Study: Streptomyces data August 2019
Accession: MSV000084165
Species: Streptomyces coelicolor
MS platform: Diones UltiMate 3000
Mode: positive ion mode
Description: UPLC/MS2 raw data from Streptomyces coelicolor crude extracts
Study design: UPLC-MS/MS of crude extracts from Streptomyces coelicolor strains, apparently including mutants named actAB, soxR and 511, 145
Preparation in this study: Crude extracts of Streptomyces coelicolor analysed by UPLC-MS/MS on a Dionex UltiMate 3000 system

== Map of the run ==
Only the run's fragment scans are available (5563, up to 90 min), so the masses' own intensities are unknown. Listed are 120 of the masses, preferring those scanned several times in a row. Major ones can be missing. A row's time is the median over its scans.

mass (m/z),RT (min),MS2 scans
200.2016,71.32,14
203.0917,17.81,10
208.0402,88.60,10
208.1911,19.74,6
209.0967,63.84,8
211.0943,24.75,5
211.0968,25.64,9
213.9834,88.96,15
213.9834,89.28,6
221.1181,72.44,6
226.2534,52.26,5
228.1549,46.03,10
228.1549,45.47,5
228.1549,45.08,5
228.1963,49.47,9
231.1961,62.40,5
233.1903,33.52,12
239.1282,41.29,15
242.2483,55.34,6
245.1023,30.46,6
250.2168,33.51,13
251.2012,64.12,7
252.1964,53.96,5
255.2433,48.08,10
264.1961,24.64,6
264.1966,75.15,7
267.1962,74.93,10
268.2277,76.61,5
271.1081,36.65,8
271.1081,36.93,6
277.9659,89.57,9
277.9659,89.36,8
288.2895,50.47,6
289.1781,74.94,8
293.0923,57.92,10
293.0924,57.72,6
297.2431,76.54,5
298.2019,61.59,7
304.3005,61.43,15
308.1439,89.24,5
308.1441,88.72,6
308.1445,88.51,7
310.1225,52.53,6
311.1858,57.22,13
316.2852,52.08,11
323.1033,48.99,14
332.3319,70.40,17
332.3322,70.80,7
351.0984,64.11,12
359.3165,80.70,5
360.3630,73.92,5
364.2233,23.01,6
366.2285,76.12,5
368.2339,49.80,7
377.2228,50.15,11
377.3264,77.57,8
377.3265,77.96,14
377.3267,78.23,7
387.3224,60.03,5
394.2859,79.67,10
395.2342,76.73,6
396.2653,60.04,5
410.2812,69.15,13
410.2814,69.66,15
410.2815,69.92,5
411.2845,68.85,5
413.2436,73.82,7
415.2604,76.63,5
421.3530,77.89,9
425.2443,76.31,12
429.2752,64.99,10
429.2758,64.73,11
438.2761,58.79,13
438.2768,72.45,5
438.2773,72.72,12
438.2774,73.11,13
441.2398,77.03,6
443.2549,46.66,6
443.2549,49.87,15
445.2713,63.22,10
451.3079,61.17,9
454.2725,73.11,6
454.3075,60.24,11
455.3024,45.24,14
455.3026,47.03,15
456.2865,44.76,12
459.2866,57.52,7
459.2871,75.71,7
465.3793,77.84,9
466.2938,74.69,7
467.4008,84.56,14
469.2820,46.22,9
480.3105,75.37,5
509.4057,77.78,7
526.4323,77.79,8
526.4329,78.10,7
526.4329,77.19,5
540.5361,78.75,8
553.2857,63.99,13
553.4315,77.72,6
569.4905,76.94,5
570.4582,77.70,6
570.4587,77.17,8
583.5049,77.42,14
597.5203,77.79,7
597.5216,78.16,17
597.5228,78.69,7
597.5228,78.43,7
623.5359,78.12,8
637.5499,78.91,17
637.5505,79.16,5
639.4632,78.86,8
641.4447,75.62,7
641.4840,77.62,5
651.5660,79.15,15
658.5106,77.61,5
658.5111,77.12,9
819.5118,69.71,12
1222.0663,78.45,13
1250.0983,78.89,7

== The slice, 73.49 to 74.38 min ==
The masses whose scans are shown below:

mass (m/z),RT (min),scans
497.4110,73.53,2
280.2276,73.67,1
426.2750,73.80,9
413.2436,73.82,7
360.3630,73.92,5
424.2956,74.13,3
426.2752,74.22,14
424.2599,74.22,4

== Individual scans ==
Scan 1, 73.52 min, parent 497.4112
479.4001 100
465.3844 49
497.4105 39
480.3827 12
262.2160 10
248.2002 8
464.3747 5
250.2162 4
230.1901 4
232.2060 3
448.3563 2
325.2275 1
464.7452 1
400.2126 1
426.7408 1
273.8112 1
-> Fragment formulas: 480.3827 C32H50NO2+, 479.4001 C32H51N2O+, 465.3844 C31H49N2O+. Ion formula probably C32H53N2O2+.

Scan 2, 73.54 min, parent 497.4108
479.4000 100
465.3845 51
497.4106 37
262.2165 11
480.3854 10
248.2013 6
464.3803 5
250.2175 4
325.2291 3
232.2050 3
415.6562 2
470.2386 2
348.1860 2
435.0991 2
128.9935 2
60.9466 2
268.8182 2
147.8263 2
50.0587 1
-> Peaks explained: 480.3854 C32H50NO2+, 479.4000 C32H51N2O+, 465.3845 C31H49N2O+, 262.2165 C17H28NO+, 248.2013 C16H26NO+. Ion formula probably C32H53N2O2+.

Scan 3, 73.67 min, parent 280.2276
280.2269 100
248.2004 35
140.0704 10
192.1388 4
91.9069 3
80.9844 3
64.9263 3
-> Precursor loses CH4O to 248.2004. Formula candidates: C17H30NO2+ 0.70. Top candidate: [M+H]+ of C17H29NO2.

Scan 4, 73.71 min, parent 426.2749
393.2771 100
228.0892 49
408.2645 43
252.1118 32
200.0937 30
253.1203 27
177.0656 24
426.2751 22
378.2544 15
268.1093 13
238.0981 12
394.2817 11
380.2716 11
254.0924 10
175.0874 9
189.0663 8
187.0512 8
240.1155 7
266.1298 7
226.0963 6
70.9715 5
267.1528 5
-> Precursor loses H2O to 408.2645. Formula candidates: C25H36N3O3+ 0.86. Top candidate: [M+H]+ of C25H35N3O3. Under C25H36N3O3+: assigned ions: 408.2645 C25H34N3O2+, 380.2716 C24H34N3O+, 378.2544 C24H32N3O+, 268.1093 C15H14N3O2+, 238.0981 C14H12N3O+, 177.0656 C9H9N2O2+.

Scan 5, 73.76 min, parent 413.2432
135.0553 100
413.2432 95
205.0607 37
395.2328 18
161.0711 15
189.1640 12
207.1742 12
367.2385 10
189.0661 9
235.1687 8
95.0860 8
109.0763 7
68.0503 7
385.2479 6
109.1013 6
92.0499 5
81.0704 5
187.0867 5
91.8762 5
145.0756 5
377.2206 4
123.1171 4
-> Assigned ions: 395.2328 C24H31N2O3+, 205.0607 C10H9N2O3+, 161.0711 C9H9N2O+, 135.0553 C7H7N2O+. Formula C24H32N2O4 ([M+H]+), rings plus double bonds: 10. No structure assigned.

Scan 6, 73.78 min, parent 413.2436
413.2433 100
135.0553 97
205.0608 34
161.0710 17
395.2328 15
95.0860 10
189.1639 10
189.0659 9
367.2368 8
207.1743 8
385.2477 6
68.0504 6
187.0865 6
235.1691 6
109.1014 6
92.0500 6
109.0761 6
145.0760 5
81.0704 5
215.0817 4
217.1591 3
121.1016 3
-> Assigned ions: 205.0608 C10H9N2O3+, 135.0553 C7H7N2O+. Formula only (level 4): C24H32N2O4, [M+H]+.

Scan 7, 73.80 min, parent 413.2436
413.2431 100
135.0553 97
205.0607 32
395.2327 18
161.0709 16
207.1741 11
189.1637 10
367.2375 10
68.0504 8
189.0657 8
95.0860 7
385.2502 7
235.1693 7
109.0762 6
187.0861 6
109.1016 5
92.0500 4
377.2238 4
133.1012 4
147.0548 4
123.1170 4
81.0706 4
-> Peaks explained: 395.2327 C24H31N2O3+, 207.1741 C14H23O+, 205.0607 C10H9N2O3+, 189.1637 C14H21+, 161.0709 C9H9N2O+, 135.0553 C7H7N2O+. Formula C24H32N2O4 ([M+H]+), rings plus double bonds: 10. No structure assigned.

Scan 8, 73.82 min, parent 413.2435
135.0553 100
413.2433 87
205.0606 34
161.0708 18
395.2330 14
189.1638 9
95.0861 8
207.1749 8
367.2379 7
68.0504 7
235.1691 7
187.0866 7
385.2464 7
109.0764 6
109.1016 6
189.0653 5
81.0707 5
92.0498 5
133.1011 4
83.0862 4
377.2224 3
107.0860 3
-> Assigned ions: 205.0606 C10H9N2O3+, 161.0708 C9H9N2O+, 135.0553 C7H7N2O+. Formula C24H32N2O4 ([M+H]+), rings plus double bonds: 10. No structure assigned.

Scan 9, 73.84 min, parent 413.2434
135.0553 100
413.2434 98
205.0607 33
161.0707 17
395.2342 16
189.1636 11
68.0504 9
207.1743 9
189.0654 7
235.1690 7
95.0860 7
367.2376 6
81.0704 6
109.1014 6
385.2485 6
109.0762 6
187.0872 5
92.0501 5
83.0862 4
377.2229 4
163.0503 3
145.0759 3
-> Assigned ions: 205.0607 C10H9N2O3+, 161.0707 C9H9N2O+, 135.0553 C7H7N2O+. Formula only (level 4): C24H32N2O4, [M+H]+.

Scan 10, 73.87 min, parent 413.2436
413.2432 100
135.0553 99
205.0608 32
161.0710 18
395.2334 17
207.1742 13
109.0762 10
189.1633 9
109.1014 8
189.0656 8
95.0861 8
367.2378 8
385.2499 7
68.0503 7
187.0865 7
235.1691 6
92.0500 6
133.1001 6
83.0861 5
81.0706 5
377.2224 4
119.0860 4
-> Fragment formulas: 395.2334 C24H31N2O3+, 205.0608 C10H9N2O3+, 161.0710 C9H9N2O+, 135.0553 C7H7N2O+. Formula only (level 4): C24H32N2O4, [M+H]+.

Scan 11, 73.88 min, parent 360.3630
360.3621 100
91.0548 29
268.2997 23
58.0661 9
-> Fragment formulas: 268.2997 C18H38N+, 91.0548 C7H7+, 58.0661 C3H8N+. Cetalkonium, CCCCCCCCCCCCCCCC[N+](C)(C)Cc1ccccc1 or a close isomer (C25H46N, [M]+). Class: Benzene and substituted derivatives.

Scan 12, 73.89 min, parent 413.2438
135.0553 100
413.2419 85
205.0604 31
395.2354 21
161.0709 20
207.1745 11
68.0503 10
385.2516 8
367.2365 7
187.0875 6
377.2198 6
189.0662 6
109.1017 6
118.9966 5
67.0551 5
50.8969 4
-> Fragments: 395.2354 C24H31N2O3+, 205.0604 C10H9N2O3+, 135.0553 C7H7N2O+. Best formula C24H32N2O4 as [M+H]+; not identified further.

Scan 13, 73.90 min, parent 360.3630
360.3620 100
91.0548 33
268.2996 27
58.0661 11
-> Assigned ions: 268.2996 C18H38N+, 91.0548 C7H7+. Cetalkonium, CCCCCCCCCCCCCCCC[N+](C)(C)Cc1ccccc1 or a close isomer (C25H46N, [M]+). Class: Benzene and substituted derivatives.

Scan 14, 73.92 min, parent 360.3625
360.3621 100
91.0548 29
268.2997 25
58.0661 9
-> Peaks explained: 268.2997 C18H38N+, 91.0548 C7H7+. Cetalkonium, CCCCCCCCCCCCCCCC[N+](C)(C)Cc1ccccc1 or a close isomer (C25H46N, [M]+). Class: Benzene and substituted derivatives.

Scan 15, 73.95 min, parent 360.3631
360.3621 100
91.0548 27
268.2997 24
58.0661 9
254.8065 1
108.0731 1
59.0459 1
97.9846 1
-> Assigned product ions: 268.2997 C18H38N+, 91.0548 C7H7+, 58.0661 C3H8N+. The ion is C25H46N+. Class: Benzene and substituted derivatives.

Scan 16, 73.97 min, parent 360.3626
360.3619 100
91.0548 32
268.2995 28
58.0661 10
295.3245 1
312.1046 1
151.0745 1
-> Assigned product ions: 268.2995 C18H38N+, 91.0548 C7H7+, 58.0661 C3H8N+. The ion is C25H46N+. Class: Benzene and substituted derivatives.

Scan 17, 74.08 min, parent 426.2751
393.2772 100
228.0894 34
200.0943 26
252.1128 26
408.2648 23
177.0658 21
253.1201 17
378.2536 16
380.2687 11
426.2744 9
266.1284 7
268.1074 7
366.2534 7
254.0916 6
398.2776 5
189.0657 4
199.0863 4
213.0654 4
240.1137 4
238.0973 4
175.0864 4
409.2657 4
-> Precursor loses H2O to 408.2648, CH2O2 to 380.2687. Ion formula probably C25H36N3O3+. Another ion of the same compound would help confirm this.

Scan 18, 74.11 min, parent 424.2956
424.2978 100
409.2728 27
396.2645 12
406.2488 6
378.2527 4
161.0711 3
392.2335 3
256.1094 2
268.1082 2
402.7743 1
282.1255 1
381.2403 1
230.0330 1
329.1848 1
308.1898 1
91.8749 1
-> Precursor loses C2H4 to 396.2645, C2H6O to 378.2527. Formula candidates: C26H38N3O2+ 0.13.

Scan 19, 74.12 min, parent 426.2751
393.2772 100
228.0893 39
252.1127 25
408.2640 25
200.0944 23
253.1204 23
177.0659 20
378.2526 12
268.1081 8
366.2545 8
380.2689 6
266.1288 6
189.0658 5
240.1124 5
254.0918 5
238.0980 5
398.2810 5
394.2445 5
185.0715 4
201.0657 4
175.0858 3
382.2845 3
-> Assigned ions: 408.2640 C25H34N3O2+, 380.2689 C24H34N3O+, 366.2545 C23H32N3O+, 268.1081 C15H14N3O2+, 252.1127 C15H14N3O+, 177.0659 C9H9N2O2+. C25H36N3O3+ fits the precursor's mass; [M+H]+ of C25H35N3O3. Structure not assigned.

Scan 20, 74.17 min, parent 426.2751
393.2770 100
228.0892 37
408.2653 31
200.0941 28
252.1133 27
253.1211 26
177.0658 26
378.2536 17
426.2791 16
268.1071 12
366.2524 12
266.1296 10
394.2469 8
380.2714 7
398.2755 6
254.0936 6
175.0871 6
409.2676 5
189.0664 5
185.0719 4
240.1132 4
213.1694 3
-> Peaks explained: 408.2653 C25H34N3O2+, 252.1133 C15H14N3O+. C25H36N3O3+ fits the precursor's mass; [M+H]+ of C25H35N3O3. Structure not assigned.

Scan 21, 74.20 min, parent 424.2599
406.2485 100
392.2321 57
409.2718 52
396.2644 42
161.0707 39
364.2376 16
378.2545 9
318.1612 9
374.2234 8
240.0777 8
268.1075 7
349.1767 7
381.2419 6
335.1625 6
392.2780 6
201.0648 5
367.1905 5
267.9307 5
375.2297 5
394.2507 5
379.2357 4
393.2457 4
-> Precursor loses H2O to 406.2485, CO to 396.2644, C2H4O2 to 364.2376.

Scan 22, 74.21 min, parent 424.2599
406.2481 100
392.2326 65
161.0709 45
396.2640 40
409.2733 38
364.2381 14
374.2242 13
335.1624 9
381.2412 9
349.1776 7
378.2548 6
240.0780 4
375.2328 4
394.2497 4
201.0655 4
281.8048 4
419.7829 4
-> Assigned ions: 406.2481 C25H32N3O2+, 396.2640 C24H34N3O2+, 392.2326 C24H30N3O2+, 374.2242 C24H28N3O+, 364.2381 C23H30N3O+, 161.0709 C9H9N2O+. Level 4: C25H33N3O3 | [M+H]+.

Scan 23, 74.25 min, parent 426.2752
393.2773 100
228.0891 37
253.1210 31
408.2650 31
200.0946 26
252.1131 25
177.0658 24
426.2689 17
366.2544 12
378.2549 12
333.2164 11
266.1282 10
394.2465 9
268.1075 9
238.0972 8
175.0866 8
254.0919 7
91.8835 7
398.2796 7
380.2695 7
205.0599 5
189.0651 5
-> Fragment formulas: 408.2650 C25H34N3O2+, 366.2544 C23H32N3O+, 252.1131 C15H14N3O+, 177.0658 C9H9N2O2+. Formula only (level 4): C25H35N3O3, [M+H]+.

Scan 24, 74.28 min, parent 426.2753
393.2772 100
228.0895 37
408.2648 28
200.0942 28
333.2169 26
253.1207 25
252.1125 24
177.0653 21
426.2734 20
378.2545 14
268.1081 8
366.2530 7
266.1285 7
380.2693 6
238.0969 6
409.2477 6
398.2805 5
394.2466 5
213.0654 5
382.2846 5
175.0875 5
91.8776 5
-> Ion C25H36N3O3+; neutral C25H35N3O3, RDBE 10; structure open.

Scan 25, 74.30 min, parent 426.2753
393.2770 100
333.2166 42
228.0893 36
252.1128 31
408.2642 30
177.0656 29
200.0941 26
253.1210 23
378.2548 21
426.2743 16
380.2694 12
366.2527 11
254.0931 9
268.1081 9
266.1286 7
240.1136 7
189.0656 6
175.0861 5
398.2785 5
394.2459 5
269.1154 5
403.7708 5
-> Fragments: 333.2166 C19H29N2O3+, 252.1128 C15H14N3O+. Ion C25H36N3O3+; neutral C25H35N3O3, RDBE 10; structure open.

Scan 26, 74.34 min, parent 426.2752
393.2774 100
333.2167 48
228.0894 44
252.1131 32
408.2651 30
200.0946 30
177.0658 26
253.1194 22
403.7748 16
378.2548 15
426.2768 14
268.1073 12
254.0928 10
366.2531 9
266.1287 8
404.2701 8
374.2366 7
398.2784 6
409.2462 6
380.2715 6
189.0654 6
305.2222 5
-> Assigned product ions: 408.2651 C25H34N3O2+, 333.2167 C19H29N2O3+, 252.1131 C15H14N3O+. Best formula C25H35N3O3 as [M+H]+; not identified further.

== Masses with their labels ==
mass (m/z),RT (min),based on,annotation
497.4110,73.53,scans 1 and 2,tentatively C32H53N2O2+
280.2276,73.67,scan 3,unknown
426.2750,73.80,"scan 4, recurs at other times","unknown (perhaps background, or a peak's tail)"
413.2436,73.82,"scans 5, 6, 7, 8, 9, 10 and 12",probably C24H32N2O4 [M+H]+
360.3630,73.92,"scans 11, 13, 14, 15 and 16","Cetalkonium or an isomer, C25H46N [M]+, usually a lab contaminant"
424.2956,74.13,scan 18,unknown
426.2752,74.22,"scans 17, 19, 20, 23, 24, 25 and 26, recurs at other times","probably C25H35N3O3 [M+H]+ (perhaps background, or a peak's tail)"
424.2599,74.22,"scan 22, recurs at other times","probably C25H33N3O3 [M+H]+ (perhaps background, or a peak's tail)"